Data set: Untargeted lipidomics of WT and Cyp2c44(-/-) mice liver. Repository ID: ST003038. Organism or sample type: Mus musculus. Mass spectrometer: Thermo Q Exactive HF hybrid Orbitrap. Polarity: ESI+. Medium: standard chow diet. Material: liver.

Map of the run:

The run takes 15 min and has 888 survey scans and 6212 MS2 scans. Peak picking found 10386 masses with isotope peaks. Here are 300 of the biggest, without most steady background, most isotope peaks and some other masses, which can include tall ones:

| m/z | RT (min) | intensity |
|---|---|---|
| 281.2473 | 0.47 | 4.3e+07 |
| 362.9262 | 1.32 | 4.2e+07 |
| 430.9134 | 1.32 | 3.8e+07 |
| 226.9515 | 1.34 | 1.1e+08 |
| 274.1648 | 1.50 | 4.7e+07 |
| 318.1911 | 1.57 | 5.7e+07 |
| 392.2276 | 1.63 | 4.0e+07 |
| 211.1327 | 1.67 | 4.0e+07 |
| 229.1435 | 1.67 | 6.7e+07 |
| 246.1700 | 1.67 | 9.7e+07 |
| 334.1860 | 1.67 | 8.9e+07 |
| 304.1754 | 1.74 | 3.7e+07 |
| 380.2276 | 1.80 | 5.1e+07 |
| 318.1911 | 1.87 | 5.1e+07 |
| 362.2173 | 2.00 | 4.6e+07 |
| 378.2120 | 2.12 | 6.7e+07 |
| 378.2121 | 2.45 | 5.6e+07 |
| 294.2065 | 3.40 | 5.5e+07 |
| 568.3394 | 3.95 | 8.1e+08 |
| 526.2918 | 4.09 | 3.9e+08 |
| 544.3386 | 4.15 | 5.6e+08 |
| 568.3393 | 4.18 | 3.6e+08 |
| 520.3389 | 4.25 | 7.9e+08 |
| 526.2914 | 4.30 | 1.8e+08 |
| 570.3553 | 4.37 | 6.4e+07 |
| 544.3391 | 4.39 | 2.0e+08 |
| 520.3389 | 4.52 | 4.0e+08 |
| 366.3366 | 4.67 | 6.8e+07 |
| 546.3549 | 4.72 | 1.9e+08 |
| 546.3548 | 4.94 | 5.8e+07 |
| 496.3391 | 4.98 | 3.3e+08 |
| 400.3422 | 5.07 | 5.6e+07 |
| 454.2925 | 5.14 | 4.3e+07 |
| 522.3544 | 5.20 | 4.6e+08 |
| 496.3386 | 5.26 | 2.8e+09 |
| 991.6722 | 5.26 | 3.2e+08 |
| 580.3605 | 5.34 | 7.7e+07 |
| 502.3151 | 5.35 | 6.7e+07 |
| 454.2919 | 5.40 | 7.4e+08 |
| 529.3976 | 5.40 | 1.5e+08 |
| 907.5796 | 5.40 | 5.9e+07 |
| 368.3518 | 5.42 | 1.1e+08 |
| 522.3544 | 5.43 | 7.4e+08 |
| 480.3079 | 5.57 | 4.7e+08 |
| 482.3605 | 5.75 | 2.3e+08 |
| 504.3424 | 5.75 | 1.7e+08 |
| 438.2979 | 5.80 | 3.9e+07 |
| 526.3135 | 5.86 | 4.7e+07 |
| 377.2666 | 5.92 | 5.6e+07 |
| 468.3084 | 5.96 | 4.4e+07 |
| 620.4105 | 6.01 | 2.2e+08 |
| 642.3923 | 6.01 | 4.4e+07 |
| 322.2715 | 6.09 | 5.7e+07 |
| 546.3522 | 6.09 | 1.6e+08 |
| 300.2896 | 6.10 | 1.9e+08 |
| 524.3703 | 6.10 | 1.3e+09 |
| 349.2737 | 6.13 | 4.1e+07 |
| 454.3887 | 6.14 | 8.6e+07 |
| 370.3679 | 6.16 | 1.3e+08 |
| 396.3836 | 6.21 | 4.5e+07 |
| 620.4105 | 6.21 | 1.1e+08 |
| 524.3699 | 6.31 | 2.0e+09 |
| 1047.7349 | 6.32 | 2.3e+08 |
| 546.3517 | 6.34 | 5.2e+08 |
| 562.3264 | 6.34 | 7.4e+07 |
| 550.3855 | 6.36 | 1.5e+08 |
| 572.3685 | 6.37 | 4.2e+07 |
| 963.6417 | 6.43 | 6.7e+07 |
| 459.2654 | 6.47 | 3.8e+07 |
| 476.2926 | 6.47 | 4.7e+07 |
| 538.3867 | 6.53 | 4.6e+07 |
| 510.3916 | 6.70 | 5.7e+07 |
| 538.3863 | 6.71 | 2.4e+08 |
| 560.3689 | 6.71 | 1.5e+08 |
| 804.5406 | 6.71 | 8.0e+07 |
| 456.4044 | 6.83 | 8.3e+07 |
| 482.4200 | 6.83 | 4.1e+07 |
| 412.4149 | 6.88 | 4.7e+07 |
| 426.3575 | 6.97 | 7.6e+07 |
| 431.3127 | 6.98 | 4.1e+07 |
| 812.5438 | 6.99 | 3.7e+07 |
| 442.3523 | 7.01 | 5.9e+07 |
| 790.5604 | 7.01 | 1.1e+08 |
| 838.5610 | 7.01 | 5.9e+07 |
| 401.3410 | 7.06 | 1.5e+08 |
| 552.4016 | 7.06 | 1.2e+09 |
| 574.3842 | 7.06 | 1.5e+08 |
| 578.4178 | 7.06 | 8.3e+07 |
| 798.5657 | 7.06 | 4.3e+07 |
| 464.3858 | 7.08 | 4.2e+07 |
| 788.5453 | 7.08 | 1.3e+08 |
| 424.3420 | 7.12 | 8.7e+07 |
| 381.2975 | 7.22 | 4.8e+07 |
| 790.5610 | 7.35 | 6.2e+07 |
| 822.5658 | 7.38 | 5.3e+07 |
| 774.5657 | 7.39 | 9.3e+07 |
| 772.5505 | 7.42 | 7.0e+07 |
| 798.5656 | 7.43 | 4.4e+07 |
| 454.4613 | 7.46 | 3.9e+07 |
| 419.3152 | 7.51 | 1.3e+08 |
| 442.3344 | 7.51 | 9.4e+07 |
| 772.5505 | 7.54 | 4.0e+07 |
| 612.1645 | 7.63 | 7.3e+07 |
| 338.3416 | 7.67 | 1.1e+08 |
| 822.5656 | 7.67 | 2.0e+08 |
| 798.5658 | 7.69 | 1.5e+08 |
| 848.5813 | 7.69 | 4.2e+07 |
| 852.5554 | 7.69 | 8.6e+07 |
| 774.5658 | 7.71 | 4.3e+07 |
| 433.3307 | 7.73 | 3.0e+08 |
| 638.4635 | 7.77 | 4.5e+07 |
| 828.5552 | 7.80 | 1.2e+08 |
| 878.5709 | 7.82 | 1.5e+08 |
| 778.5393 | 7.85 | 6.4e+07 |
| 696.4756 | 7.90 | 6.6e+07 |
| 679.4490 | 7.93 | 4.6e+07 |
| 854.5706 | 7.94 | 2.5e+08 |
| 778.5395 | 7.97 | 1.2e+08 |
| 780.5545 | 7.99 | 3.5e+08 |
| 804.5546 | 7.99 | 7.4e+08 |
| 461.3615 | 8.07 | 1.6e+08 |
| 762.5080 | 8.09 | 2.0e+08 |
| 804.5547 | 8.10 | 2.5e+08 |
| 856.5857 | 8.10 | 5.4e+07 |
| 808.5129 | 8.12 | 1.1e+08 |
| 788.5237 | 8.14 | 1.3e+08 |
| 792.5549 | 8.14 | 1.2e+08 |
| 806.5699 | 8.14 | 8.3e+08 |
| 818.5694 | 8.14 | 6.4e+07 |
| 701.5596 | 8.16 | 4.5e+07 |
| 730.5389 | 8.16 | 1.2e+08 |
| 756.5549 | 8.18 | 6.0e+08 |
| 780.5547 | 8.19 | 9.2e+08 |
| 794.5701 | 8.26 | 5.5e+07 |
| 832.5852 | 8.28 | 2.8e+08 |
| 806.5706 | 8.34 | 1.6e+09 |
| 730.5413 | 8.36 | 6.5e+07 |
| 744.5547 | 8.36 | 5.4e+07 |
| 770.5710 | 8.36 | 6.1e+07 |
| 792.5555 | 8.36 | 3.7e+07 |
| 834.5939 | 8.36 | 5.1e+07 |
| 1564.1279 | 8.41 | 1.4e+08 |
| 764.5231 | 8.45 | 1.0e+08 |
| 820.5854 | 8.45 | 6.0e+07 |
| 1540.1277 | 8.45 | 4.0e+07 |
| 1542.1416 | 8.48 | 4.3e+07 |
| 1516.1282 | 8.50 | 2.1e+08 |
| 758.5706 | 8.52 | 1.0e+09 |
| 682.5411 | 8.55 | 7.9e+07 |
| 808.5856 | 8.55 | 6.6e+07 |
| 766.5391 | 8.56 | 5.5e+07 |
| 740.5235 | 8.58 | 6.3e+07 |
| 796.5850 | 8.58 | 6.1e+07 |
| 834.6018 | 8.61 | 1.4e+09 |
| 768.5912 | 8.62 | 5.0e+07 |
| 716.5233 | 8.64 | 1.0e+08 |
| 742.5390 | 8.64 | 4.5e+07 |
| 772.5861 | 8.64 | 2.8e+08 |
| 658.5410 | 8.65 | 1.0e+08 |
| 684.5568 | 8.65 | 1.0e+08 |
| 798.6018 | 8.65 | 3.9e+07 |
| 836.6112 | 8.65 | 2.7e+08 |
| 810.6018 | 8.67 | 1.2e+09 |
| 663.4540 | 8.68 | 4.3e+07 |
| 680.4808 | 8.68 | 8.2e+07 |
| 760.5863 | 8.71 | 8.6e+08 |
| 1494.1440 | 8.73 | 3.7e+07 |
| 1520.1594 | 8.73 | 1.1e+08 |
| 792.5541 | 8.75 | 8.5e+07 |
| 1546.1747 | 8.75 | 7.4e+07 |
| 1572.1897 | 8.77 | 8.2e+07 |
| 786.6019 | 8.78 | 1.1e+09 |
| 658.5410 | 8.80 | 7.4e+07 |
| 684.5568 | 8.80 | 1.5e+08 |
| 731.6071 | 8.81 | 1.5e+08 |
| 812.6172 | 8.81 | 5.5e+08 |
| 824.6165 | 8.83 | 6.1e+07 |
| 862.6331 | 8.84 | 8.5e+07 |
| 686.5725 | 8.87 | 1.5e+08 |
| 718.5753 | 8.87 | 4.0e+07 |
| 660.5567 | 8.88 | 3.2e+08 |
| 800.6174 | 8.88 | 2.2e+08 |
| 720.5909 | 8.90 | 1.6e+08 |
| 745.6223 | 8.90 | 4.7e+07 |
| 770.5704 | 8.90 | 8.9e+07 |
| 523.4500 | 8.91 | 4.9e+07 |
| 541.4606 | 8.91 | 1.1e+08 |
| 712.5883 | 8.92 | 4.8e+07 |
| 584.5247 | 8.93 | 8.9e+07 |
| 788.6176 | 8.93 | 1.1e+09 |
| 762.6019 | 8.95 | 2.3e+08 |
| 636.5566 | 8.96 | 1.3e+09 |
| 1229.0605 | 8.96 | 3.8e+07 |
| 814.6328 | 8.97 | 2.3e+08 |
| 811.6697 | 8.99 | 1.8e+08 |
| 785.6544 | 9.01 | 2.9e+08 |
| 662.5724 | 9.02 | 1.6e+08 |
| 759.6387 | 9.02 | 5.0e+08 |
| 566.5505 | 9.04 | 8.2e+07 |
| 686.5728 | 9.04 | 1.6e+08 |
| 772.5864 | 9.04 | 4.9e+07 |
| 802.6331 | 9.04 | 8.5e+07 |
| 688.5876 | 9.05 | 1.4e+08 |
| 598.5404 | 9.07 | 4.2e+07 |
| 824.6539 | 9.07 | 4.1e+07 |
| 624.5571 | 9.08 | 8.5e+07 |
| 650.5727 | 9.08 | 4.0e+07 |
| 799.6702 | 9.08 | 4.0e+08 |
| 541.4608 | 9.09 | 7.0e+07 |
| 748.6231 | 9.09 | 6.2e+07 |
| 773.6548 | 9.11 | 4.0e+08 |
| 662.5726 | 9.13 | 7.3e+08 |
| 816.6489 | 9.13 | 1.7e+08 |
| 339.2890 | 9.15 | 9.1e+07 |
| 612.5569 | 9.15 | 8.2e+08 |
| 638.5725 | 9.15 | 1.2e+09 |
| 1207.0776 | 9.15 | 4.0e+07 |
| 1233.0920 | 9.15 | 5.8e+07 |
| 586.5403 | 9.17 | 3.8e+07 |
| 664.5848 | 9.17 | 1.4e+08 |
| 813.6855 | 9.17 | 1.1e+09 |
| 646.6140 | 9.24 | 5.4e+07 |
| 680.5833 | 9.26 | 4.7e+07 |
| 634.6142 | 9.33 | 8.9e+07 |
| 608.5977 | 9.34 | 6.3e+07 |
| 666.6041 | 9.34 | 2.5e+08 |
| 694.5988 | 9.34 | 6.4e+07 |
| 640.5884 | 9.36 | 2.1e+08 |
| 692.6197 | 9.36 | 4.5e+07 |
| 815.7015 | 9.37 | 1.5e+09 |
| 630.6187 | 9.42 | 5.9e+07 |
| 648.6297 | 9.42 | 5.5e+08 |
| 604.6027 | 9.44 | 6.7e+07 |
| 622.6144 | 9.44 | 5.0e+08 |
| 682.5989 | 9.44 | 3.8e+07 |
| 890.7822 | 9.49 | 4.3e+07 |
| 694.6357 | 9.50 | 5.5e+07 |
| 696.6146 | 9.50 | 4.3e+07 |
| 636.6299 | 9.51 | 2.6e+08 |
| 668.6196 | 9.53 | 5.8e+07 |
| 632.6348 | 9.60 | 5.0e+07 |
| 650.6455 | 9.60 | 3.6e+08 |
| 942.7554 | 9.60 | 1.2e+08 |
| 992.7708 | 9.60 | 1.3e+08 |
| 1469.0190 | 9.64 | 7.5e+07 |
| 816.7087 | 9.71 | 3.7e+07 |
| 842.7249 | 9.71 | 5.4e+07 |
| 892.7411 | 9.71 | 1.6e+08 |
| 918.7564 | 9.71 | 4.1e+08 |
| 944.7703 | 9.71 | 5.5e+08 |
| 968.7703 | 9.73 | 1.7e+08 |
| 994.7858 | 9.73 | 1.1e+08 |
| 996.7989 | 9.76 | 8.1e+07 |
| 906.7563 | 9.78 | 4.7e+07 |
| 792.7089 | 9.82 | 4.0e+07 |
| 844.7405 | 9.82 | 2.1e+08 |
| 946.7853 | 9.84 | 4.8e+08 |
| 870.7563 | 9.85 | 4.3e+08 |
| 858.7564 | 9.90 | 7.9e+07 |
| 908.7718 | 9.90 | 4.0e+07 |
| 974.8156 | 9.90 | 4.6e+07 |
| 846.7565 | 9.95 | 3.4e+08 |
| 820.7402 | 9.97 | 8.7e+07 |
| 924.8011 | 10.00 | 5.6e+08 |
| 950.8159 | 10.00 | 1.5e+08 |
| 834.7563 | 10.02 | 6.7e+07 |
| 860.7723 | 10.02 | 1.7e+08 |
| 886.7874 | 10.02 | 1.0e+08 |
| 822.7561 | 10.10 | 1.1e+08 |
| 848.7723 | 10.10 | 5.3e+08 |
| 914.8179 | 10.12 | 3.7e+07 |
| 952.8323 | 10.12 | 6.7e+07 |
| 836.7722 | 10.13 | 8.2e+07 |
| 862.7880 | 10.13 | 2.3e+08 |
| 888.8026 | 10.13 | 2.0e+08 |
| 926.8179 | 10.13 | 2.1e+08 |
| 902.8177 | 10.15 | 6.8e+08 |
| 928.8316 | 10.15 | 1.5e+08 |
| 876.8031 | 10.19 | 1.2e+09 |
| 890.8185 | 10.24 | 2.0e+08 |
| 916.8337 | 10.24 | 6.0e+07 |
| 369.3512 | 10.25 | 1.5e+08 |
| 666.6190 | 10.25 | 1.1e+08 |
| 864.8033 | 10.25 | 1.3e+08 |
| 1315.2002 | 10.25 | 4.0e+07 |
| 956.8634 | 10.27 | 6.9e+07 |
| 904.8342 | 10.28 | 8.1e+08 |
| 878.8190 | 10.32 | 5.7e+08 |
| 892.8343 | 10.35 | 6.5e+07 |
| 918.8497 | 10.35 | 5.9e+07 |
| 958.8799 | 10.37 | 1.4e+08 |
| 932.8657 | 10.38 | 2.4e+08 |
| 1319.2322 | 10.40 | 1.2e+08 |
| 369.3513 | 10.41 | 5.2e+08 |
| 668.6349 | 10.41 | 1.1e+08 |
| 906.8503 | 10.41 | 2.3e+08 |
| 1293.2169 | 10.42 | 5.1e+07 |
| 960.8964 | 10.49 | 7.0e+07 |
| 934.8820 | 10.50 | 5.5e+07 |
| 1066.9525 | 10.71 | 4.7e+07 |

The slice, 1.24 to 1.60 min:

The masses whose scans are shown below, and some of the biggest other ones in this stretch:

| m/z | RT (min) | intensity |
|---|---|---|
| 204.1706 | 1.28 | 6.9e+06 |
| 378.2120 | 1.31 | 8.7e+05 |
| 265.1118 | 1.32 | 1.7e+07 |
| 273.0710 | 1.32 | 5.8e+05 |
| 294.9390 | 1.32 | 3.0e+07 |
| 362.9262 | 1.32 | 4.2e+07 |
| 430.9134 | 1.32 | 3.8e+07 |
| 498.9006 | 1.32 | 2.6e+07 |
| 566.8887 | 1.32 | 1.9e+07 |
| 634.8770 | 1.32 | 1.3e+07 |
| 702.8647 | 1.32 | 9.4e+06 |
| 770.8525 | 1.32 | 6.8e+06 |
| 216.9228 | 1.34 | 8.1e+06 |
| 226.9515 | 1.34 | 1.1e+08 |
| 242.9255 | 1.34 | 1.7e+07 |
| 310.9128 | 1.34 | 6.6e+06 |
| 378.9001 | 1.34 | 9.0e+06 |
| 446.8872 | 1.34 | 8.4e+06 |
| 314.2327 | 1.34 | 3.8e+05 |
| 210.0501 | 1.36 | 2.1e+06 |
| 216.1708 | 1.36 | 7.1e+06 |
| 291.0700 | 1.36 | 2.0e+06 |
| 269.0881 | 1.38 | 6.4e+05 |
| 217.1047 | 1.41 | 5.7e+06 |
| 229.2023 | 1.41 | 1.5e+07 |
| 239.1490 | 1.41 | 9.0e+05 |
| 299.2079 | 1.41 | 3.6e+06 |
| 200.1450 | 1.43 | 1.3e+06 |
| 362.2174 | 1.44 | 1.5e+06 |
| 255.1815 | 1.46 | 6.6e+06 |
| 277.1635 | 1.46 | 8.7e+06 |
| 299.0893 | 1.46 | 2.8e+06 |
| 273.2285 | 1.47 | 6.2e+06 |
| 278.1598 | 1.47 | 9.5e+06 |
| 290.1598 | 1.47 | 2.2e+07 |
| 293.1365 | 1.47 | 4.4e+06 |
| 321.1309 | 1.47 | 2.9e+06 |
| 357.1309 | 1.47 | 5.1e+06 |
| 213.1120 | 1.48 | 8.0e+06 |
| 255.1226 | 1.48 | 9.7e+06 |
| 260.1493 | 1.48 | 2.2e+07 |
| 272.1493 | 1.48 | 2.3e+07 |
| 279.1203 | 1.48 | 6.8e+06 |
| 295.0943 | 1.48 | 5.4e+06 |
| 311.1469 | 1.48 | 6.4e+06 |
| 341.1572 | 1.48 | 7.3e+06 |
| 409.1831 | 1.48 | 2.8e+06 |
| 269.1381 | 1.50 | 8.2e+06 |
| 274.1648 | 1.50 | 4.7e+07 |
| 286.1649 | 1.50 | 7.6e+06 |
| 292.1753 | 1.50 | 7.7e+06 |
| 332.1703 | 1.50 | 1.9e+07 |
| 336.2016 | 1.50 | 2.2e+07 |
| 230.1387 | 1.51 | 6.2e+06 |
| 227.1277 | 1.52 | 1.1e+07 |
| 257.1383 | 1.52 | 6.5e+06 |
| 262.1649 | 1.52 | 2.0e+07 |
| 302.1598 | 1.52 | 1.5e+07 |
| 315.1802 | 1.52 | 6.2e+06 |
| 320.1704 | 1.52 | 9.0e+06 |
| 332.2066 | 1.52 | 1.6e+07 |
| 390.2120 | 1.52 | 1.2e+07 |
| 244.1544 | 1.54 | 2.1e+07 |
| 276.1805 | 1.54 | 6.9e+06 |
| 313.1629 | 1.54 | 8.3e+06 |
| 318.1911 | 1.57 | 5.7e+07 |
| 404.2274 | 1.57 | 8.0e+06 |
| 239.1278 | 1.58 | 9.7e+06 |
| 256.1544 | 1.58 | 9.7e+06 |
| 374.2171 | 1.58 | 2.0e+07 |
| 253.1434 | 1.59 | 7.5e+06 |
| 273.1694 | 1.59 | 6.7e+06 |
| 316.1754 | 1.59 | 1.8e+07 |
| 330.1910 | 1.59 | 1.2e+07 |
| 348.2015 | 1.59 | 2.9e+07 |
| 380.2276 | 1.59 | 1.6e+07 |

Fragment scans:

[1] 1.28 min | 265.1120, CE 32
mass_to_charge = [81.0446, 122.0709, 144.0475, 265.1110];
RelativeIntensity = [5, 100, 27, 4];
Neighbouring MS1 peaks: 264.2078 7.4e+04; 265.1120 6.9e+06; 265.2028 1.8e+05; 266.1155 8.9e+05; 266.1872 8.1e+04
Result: Composition C12H17N4OS+; not identified further. Class: Diazines.
Peaks:
- 265.1110 C12H17N4OS+ (precursor)
- 144.0475 C6H10NOS+
- 122.0709 C6H8N3+
- 81.0446 C4H5N2+

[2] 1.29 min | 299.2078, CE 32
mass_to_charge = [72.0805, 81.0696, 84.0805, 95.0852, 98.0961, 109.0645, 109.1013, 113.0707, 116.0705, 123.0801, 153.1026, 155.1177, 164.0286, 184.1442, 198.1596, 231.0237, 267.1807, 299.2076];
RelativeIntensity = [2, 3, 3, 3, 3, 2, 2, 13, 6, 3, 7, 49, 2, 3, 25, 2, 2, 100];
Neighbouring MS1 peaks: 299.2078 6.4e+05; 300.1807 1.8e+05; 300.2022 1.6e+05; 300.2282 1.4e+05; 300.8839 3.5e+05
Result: Low-mass fragments fit 153.1026 C8H13N2O+, 116.0705 C5H10NO2+, 113.0707 C5H9N2O+, 109.1013 C8H13+, 98.0961 C6H12N+, 95.0852 C7H11+, 84.0805 C5H10N+, 81.0696 C6H9+. Formula candidates: C14H27N4O3+ 0.42.

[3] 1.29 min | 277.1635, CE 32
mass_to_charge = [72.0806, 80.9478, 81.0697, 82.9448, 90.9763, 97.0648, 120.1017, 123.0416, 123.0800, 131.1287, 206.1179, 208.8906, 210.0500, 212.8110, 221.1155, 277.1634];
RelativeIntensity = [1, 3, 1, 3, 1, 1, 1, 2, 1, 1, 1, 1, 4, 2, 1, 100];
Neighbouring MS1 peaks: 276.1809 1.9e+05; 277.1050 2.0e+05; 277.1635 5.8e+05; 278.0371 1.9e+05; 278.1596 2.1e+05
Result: Ion formula probably C12H22N4NaO2+. Another ion of the same compound would help confirm this.

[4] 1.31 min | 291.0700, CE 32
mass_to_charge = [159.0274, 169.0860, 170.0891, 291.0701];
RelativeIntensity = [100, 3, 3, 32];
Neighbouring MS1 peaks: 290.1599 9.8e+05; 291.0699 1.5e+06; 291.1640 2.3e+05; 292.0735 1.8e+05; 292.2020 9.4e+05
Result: [M+Na]+ of C10H12N4O5, probably Inosine, O=c1nc[nH]c2c1ncn2C1OC(CO)C(O)C1O. Class: Purine nucleosides.
Peaks:
- 291.0701 C10H12N4NaO5+ (precursor)
- 159.0274 C5H4N4NaO+
Candidates for C10H12N4O5 [M+Na]+, with the chance of each:
- Inosine, O=c1nc[nH]c2c1ncn2C1OC(CO)C(O)C1O: 0.74
- Allopurinol riboside, OCC1OC(n2ncc3c(O)ncnc32)C(O)C1O: 0.06
- other: 0.20

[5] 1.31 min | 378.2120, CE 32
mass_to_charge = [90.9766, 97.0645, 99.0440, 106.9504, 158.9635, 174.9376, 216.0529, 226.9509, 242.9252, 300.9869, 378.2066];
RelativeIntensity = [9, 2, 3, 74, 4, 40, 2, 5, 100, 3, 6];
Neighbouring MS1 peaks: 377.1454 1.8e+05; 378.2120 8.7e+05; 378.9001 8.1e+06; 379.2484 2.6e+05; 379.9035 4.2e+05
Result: Composition C17H32NO8+; not identified further. A better scan would help confirm this. Much of the strong signal is not assigned to this ion. The spectrum may be mixed.

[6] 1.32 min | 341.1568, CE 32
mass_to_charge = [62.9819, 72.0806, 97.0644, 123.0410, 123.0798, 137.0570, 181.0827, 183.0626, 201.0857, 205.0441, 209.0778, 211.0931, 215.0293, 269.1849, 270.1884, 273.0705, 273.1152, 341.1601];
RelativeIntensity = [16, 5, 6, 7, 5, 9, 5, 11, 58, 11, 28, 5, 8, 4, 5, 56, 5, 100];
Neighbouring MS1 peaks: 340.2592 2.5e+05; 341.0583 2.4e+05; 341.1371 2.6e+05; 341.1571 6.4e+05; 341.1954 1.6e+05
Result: Low-mass fragments fit 72.0806 C4H10N+. The spectrum may be mixed.

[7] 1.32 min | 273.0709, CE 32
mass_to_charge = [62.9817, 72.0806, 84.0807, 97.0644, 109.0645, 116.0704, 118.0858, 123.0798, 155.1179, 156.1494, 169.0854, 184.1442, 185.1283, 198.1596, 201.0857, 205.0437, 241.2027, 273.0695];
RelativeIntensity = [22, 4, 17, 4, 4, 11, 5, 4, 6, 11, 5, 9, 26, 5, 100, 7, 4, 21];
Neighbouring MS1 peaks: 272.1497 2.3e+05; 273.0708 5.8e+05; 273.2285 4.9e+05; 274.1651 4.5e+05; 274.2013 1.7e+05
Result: Low-mass fragments fit 116.0704 C5H10NO2+, 84.0807 C5H10N+. Often a marker: 84.0807 (lysine or pipecolate immonium); isomers are possible. Formula candidates: C10H13N2O7+ 0.11. The spectrum may be mixed.

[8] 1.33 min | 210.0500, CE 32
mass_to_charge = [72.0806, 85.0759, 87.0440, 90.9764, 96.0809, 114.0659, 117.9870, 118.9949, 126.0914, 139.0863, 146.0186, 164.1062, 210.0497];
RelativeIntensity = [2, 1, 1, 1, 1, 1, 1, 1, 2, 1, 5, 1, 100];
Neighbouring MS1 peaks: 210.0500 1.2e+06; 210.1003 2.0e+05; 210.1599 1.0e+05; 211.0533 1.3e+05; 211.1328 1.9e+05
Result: Low-mass fragments fit 87.0440 C4H7O2+, 85.0759 C4H9N2+.

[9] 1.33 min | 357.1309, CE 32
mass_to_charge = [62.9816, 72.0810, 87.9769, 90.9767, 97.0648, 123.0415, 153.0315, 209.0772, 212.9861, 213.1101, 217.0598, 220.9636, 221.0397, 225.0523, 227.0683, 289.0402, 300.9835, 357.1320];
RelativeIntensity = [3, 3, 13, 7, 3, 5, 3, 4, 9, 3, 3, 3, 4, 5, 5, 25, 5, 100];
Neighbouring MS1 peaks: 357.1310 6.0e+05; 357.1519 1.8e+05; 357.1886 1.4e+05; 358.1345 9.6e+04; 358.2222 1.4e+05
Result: Composition C18H22NaO6+; not identified further. A better scan would help confirm this.

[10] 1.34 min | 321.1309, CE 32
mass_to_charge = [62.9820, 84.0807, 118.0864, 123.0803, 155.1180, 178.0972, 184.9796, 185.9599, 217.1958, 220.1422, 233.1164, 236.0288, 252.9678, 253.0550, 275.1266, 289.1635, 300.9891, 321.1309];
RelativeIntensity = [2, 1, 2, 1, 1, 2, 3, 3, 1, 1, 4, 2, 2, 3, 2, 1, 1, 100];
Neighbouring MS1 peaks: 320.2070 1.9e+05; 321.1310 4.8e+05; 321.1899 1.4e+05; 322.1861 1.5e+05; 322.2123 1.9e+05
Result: Low-mass fragments fit 155.1180 C8H15N2O+, 118.0864 C5H12NO2+, 84.0807 C5H10N+. Often a marker: 84.0807 (lysine or pipecolate immonium); isomers are possible.

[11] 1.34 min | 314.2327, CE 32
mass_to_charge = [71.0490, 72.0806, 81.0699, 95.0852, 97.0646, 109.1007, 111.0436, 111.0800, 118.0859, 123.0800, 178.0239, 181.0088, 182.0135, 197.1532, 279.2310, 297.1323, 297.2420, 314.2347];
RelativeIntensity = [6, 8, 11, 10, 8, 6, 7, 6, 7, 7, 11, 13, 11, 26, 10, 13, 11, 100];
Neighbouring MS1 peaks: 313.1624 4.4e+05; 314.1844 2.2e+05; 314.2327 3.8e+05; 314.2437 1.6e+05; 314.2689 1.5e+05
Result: Low-mass fragments fit 118.0859 C5H12NO2+, 109.1007 C8H13+, 95.0852 C7H11+, 81.0699 C6H9+, 72.0806 C4H10N+. The spectrum may be mixed.

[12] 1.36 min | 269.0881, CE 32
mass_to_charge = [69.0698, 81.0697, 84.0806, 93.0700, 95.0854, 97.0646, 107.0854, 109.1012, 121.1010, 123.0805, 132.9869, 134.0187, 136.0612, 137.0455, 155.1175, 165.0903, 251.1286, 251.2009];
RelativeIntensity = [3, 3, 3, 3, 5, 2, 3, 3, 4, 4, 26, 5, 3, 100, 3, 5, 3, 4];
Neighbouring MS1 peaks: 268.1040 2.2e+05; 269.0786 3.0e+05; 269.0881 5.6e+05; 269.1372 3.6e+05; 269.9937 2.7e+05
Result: Appears at about the same time as scan 4, and together they fit one molecule, C10H12N4O5, as [M+Na]+ there and [M+H]+ here. So this ion is probably C10H13N4O5+.
Peaks:
- 137.0455 C5H5N4O+
- 132.9869 C2HN2O5+
- 95.0854 C7H11+
Candidates for C10H12N4O5 [M+H]+, with the chance of each:
- Allopurinol riboside, OCC1OC(n2ncc3c(O)ncnc32)C(O)C1O: 0.18
- Inosine, O=c1nc[nH]c2c1ncn2C1OC(CO)C(O)C1O: 0.11
- other: 0.71

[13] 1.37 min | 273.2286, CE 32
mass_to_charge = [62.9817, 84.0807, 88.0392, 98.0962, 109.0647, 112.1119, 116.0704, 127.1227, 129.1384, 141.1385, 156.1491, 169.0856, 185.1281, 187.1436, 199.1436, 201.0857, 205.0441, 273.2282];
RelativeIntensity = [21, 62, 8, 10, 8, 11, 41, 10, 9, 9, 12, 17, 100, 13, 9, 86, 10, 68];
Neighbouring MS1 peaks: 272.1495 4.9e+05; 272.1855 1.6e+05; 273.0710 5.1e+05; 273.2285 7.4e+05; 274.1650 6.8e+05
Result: Ion C13H29N4O2+, likely [M+H]+ of C13H28N4O2; structure open. The spectrum may be mixed.
Peaks:
- 273.2282 C13H29N4O2+ (precursor)
- 199.1436 C10H19N2O2+
- 187.1436 C9H19N2O2+
- 185.1281 C9H17N2O2+
- 156.1491 C8H18N3+
- 141.1385 C8H17N2+
- 129.1384 C7H17N2+
- 127.1227 C7H15N2+
- 116.0704 C5H10NO2+
- 112.1119 C7H14N+
- 109.0647 C7H9O+
- 98.0962 C6H12N+
- 88.0392 C3H6NO2+
- 84.0807 C5H10N+

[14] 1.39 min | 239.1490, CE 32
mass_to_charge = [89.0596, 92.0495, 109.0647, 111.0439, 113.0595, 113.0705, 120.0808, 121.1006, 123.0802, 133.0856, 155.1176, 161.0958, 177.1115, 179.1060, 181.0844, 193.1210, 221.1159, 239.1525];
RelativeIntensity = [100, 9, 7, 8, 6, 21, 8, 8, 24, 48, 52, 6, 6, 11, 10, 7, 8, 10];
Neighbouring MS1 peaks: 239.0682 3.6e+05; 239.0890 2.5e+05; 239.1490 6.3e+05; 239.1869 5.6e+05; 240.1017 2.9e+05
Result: [M+H]+ of C10H22O6; best candidate, uncertain: pentaethylene glycol, OCCOCCOCCOCCOCCO. The spectrum may be mixed.
Peaks:
- 177.1115 C8H17O4+
- 133.0856 C6H13O3+
- 113.0595 C6H9O2+
- 111.0439 C6H7O2+
- 109.0647 C7H9O+
- 89.0596 C4H9O2+
Candidates for C10H22O6 [M+H]+, with the chance of each:
- pentaethylene glycol, OCCOCCOCCOCCOCCO: 0.57
- other: 0.43

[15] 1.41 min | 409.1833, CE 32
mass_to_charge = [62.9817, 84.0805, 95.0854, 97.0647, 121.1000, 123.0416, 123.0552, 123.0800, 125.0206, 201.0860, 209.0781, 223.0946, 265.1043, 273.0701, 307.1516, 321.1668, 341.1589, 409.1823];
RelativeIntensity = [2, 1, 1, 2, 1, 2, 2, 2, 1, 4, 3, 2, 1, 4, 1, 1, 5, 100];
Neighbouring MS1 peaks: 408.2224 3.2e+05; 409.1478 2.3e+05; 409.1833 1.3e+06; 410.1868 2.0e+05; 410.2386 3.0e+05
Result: Low-mass fragments fit 95.0854 C7H11+, 84.0805 C5H10N+. Often a marker: 84.0805 (lysine or pipecolate immonium); isomers are possible.

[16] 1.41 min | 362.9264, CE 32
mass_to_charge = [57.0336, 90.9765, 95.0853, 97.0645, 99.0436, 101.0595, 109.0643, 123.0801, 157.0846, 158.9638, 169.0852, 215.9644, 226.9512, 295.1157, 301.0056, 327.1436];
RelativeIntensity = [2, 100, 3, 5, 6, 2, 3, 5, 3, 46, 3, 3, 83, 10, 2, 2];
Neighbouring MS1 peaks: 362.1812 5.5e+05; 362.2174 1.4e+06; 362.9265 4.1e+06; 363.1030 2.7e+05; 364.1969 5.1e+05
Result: Reads as salt cluster ion.

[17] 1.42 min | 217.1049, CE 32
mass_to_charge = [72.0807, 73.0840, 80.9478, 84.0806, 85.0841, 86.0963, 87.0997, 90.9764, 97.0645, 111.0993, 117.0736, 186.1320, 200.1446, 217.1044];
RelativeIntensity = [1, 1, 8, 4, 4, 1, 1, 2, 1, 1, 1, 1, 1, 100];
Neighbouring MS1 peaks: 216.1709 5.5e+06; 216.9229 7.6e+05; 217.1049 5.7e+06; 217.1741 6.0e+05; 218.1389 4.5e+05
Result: Low-mass fragments fit 86.0963 C5H12N+, 84.0806 C5H10N+, 72.0807 C4H10N+. Often a marker: 84.0806 (lysine or pipecolate immonium); isomers are possible.

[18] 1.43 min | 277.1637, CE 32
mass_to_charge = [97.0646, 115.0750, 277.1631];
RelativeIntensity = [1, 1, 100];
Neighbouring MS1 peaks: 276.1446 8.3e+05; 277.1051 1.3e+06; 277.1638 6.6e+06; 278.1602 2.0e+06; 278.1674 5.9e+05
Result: Ion C12H22N4NaO2+, likely [M+Na]+ of C12H22N4O2; structure open. Another ion of the same compound would help confirm this.
Peaks:
- 277.1631 C12H22N4NaO2+ (precursor)
- 115.0750 C6H11O2+
- 97.0646 C6H9O+

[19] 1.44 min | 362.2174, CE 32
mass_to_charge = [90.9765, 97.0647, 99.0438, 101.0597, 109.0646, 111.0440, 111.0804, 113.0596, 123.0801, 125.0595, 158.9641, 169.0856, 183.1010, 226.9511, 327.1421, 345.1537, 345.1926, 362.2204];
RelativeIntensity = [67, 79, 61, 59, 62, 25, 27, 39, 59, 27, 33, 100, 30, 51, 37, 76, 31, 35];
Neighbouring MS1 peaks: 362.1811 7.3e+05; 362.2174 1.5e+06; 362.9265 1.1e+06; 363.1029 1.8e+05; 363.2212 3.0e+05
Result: Ion formula probably C17H32NO7+.
Peaks:
- 362.2204 C17H32NO7+ (precursor)
- 183.1010 C10H15O3+
- 169.0856 C9H13O3+
- 125.0595 C7H9O2+
- 113.0596 C6H9O2+
- 111.0804 C7H11O+
- 111.0440 C6H7O2+
- 109.0646 C7H9O+
- 101.0597 C5H9O2+
- 99.0438 C5H7O2+
- 97.0647 C6H9O+

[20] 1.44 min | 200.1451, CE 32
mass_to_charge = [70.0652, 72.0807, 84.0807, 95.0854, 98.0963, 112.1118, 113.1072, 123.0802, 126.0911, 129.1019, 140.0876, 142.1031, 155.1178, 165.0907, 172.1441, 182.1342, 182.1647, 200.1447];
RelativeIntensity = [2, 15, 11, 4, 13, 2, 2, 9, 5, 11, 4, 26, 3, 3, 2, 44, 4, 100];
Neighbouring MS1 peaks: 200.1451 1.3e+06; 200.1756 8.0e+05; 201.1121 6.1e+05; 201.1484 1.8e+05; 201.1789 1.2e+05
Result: Mass differences fit H2O to 182.1342. Low-mass fragments fit 112.1118 C7H14N+, 98.0963 C6H12N+, 95.0854 C7H11+, 84.0807 C5H10N+, 72.0807 C4H10N+, 70.0652 C4H8N+. Often a marker: 84.0807 (lysine or pipecolate immonium); isomers are possible.

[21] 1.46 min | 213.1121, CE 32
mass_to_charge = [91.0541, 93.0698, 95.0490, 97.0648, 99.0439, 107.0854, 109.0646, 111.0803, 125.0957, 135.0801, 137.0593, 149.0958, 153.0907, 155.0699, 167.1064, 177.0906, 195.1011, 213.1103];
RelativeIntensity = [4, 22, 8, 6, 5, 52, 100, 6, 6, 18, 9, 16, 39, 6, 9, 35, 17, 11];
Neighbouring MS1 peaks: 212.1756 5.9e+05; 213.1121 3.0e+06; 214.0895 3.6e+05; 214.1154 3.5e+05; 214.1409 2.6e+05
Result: Composition C11H17O4+; not identified further.
Peaks:
- 213.1103 C11H17O4+ (precursor)
- 195.1011 C11H15O3+
- 177.0906 C11H13O2+
- 167.1064 C10H15O2+
- 155.0699 C8H11O3+
- 153.0907 C9H13O2+
- 149.0958 C10H13O+
- 137.0593 C8H9O2+
- 135.0801 C9H11O+
- 125.0957 C8H13O+
- 111.0803 C7H11O+
- 109.0646 C7H9O+
- 107.0854 C8H11+
- 99.0439 C5H7O2+
- 97.0648 C6H9O+
- 95.0490 C6H7O+
- 93.0698 C7H9+
- 91.0541 C7H7+

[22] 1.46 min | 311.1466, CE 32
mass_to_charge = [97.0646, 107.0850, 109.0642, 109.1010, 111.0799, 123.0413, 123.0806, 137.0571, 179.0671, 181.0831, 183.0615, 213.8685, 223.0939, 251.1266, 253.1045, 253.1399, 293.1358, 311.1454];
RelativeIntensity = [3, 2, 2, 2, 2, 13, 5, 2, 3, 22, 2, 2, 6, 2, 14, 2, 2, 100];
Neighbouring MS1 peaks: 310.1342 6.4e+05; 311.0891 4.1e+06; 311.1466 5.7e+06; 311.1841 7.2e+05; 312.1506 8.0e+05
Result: Ion formula probably C14H24NaO6+. The spectrum may be mixed.
Peaks:
- 311.1454 C14H24NaO6+ (precursor)
- 293.1358 C14H22NaO5+
- 253.1399 C12H22NaO4+
- 253.1045 C11H18NaO5+
- 223.0939 C10H16NaO4+
- 183.0615 C7H12NaO4+
- 181.0831 C8H14NaO3+
- 179.0671 C8H12NaO3+
- 137.0571 C6H10NaO2+
- 123.0413 C5H8NaO2+
- 111.0799 C7H11O+
- 109.1010 C8H13+
- 109.0642 C7H9O+
- 107.0850 C8H11+
- 97.0646 C6H9O+

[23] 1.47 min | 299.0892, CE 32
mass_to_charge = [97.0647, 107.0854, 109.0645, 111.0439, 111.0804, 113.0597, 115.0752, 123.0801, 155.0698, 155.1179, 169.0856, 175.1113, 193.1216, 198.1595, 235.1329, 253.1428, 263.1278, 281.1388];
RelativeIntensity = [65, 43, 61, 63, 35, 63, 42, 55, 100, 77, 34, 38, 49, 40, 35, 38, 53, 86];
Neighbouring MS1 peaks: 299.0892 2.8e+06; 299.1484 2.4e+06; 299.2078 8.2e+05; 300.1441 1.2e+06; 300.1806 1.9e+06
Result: Low-mass fragments fit 107.0854 C8H11+. The spectrum may be mixed.

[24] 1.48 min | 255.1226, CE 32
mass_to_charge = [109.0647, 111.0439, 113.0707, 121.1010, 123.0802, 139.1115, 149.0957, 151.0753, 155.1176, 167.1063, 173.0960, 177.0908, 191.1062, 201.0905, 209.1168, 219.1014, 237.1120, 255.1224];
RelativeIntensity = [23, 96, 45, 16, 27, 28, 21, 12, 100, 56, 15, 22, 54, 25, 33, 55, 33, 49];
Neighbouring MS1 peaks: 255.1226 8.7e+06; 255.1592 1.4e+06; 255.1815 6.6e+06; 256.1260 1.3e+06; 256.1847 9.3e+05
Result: Ion C13H19O5+, likely [M+H]+ of C13H18O5; structure open.
Peaks:
- 255.1224 C13H19O5+ (precursor)
- 237.1120 C13H17O4+
- 219.1014 C13H15O3+
- 209.1168 C12H17O3+
- 201.0905 C13H13O2+
- 191.1062 C12H15O2+
- 177.0908 C11H13O2+
- 173.0960 C12H13O+
- 167.1063 C10H15O2+
- 151.0753 C9H11O2+
- 149.0957 C10H13O+
- 139.1115 C9H15O+
- 111.0439 C6H7O2+
- 109.0647 C7H9O+
Candidates for C13H18O5 [M+H]+, with the chance of each:
- CC(=O)C(CC(=O)O)C1=C(O)CC(C)(C)CC1=O: 0.12
- other: 0.88

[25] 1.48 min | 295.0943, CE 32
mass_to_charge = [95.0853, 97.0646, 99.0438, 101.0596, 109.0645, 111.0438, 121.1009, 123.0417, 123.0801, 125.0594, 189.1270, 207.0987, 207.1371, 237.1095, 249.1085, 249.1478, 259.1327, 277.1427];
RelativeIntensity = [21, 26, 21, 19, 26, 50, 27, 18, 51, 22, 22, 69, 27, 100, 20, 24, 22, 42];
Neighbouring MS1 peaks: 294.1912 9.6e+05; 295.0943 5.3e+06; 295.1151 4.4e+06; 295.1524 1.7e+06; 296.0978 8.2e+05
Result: Ion C13H20KO5+, likely [M+K]+ of C13H20O5; structure open. Another ion of the same compound would help confirm this. The spectrum may be mixed.
Peaks:
- 125.0594 C7H9O2+
- 111.0438 C6H7O2+
- 109.0645 C7H9O+
- 101.0596 C5H9O2+
- 99.0438 C5H7O2+
- 97.0646 C6H9O+
- 95.0853 C7H11+

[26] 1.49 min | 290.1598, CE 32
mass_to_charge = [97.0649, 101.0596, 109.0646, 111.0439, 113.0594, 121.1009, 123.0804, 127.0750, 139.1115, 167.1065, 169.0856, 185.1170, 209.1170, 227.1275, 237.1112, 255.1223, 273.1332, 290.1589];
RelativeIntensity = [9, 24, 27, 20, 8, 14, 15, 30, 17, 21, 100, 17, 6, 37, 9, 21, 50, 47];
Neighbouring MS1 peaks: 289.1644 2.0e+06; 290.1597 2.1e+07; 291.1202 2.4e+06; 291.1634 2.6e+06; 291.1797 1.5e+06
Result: Composition C13H24NO6+; not identified further.
Peaks:
- 290.1589 C13H24NO6+ (precursor)
- 273.1332 C13H21O6+
- 255.1223 C13H19O5+
- 237.1112 C13H17O4+
- 227.1275 C12H19O4+
- 209.1170 C12H17O3+
- 185.1170 C10H17O3+
- 169.0856 C9H13O3+
- 167.1065 C10H15O2+
- 139.1115 C9H15O+
- 127.0750 C7H11O2+
- 113.0594 C6H9O2+
- 111.0439 C6H7O2+
- 109.0646 C7H9O+
- 101.0596 C5H9O2+
- 97.0649 C6H9O+

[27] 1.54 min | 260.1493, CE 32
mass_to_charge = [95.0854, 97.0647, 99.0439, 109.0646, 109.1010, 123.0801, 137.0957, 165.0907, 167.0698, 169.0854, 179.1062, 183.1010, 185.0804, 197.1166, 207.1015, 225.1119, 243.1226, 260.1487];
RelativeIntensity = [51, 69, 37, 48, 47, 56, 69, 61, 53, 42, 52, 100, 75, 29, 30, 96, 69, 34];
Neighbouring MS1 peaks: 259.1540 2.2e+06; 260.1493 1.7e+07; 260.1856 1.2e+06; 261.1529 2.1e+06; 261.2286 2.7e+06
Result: Composition C12H22NO5+; not identified further.
Peaks:
- 260.1487 C12H22NO5+ (precursor)
- 243.1226 C12H19O5+
- 225.1119 C12H17O4+
- 207.1015 C12H15O3+
- 197.1166 C11H17O3+
- 185.0804 C9H13O4+
- 183.1010 C10H15O3+
- 179.1062 C11H15O2+
- 169.0854 C9H13O3+
- 167.0698 C9H11O3+
- 165.0907 C10H13O2+
- 137.0957 C9H13O+
- 109.1010 C8H13+
- 109.0646 C7H9O+
- 99.0439 C5H7O2+
- 97.0647 C6H9O+
- 95.0854 C7H11+

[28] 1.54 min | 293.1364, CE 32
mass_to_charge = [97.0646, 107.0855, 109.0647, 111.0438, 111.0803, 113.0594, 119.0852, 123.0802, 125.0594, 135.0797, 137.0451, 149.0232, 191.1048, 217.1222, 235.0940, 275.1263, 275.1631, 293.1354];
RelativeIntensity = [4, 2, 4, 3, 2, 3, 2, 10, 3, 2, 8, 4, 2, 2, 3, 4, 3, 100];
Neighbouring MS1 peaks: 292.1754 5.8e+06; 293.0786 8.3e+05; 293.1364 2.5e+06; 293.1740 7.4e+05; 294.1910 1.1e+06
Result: Mass differences fit H2O to 275.1263. Low-mass fragments fit 119.0852 C9H11+, 107.0855 C8H11+. Formula candidates: C14H22NaO5+ 0.42.

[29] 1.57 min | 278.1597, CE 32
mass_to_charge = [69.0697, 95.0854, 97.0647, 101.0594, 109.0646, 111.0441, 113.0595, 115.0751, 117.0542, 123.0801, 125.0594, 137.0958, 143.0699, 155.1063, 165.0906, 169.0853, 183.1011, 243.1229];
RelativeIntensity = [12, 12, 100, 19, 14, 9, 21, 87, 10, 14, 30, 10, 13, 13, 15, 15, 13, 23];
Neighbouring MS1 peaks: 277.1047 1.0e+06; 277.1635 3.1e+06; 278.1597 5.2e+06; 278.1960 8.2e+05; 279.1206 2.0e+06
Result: Mass differences fit H2O + NH3 to 243.1229. Formula candidates: C12H24NO6+ 0.90. Assuming C12H24NO6+: fragment formulas: 243.1229 C12H19O5+, 183.1011 C10H15O3+, 169.0853 C9H13O3+, 165.0906 C10H13O2+, 155.1063 C9H15O2+, 143.0699 C7H11O3+, 137.0958 C9H13O+, 125.0594 C7H9O2+, 117.0542 C5H9O3+, 115.0751 C6H11O2+, 113.0595 C6H9O2+, 111.0441 C6H7O2+, 109.0646 C7H9O+, 101.0594 C5H9O2+, 97.0647 C6H9O+, 95.0854 C7H11+, 69.0697 C5H9+.

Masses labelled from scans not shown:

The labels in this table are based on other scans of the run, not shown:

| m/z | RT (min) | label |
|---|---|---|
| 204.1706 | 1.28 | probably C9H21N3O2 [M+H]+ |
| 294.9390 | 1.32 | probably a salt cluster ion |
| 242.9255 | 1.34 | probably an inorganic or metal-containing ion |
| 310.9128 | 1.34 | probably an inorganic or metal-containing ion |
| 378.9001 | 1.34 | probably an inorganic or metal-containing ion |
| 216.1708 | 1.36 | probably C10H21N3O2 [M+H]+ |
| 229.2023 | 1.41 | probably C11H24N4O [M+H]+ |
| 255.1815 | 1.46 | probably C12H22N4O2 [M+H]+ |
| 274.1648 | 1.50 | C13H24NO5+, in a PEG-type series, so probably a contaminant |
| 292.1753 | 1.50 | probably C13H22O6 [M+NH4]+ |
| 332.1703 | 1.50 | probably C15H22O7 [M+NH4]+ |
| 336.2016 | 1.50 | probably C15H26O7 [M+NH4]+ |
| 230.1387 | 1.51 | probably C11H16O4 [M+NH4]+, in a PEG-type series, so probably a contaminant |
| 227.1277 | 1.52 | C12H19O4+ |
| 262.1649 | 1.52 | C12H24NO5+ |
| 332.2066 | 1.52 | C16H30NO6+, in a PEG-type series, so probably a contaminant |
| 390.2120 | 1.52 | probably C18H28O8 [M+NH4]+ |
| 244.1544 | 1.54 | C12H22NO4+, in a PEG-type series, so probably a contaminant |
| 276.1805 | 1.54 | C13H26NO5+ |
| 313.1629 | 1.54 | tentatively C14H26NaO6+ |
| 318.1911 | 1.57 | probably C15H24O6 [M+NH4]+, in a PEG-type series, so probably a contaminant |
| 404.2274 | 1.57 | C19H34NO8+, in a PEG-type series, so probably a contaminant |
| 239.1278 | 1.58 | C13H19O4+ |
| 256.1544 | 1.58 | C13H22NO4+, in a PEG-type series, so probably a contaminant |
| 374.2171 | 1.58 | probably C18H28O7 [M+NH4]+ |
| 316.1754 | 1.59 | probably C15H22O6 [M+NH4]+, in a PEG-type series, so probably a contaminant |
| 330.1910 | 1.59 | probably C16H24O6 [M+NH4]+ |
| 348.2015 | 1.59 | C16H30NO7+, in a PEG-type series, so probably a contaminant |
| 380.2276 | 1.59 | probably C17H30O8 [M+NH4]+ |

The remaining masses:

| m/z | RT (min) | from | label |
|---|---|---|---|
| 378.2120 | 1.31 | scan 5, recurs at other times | probably C17H32NO8+ (the spectrum may be mixed) (perhaps background, or a peak's tail) |
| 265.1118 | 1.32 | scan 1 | C12H17N4OS+ |
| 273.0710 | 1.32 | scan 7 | unknown |
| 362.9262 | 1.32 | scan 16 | probably a salt cluster ion |
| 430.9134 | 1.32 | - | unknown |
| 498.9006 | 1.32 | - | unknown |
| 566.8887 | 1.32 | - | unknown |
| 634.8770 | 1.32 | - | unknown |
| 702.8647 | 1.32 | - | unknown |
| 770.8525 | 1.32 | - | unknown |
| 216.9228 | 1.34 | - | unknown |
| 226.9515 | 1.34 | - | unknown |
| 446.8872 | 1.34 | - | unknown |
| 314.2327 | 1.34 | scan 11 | unknown |
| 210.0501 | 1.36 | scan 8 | unknown |
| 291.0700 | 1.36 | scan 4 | likely Inosine, C10H12N4O5 [M+Na]+ |
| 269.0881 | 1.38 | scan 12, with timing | probably [M+H]+ of the molecule that gives 291.0700 (likely Inosine) |
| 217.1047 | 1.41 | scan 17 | unknown |
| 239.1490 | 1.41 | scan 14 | tentatively pentaethylene glycol, C10H22O6 [M+H]+ (the spectrum may be mixed), usually a lab contaminant |
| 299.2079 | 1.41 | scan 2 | unknown |
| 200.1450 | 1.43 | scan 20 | unknown |
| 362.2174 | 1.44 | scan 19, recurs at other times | tentatively C17H32NO7+ (perhaps background, or a peak's tail) |
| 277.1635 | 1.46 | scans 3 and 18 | probably C12H22N4O2 [M+Na]+ |
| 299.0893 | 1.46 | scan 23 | unknown |
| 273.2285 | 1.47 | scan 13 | probably C13H28N4O2 [M+H]+ (the spectrum may be mixed) |
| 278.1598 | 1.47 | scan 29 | unknown |
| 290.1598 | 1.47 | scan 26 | C13H24NO6+ |
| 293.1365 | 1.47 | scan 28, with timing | probably [M+K]+ of the molecule that gives 255.1815 (C12H22N4O2) |
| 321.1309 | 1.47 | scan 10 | unknown |
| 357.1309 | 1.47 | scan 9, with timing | probably C18H22NaO6+, though it may just be [M+K]+ of the molecule that gives 336.2016 (C15H26O7) |
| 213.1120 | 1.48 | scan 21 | C11H17O4+ |
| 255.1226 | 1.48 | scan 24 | probably C13H18O5 [M+H]+ |
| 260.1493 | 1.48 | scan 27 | C12H22NO5+, in a PEG-type series, so probably a contaminant |
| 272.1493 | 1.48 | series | likely a PEG-type polymer or detergent, in a series 44.026 Da apart in neutral mass |
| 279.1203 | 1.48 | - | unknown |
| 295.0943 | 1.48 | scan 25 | probably C13H20O5 [M+K]+ (the spectrum may be mixed) |
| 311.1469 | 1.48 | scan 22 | tentatively C14H24NaO6+ (the spectrum may be mixed) |
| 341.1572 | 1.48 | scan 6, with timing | probably [M+Na]+ of the molecule that gives 336.2016 (C15H26O7) |
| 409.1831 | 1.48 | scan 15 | unknown |
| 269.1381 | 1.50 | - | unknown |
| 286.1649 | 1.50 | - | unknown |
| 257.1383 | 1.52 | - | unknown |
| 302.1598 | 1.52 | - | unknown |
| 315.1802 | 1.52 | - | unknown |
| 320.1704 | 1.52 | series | likely a PEG-type polymer or detergent, in a series 44.026 Da apart in neutral mass |
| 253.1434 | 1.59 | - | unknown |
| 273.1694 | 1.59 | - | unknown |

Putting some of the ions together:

- At 1.36 min, 2 masses probably come from one molecule, likely Inosine (C10H12N4O5): 291.0700 [M+Na]+ and 269.0881 [M+H]+.
- At 1.46 min, 2 masses probably come from one molecule, C12H22N4O2: 255.1815 [M+H]+ and 293.1365 [M+K]+.
- At 1.50 min, 2 masses probably come from one molecule, C15H26O7: 336.2016 [M+NH4]+ and 341.1572 [M+Na]+.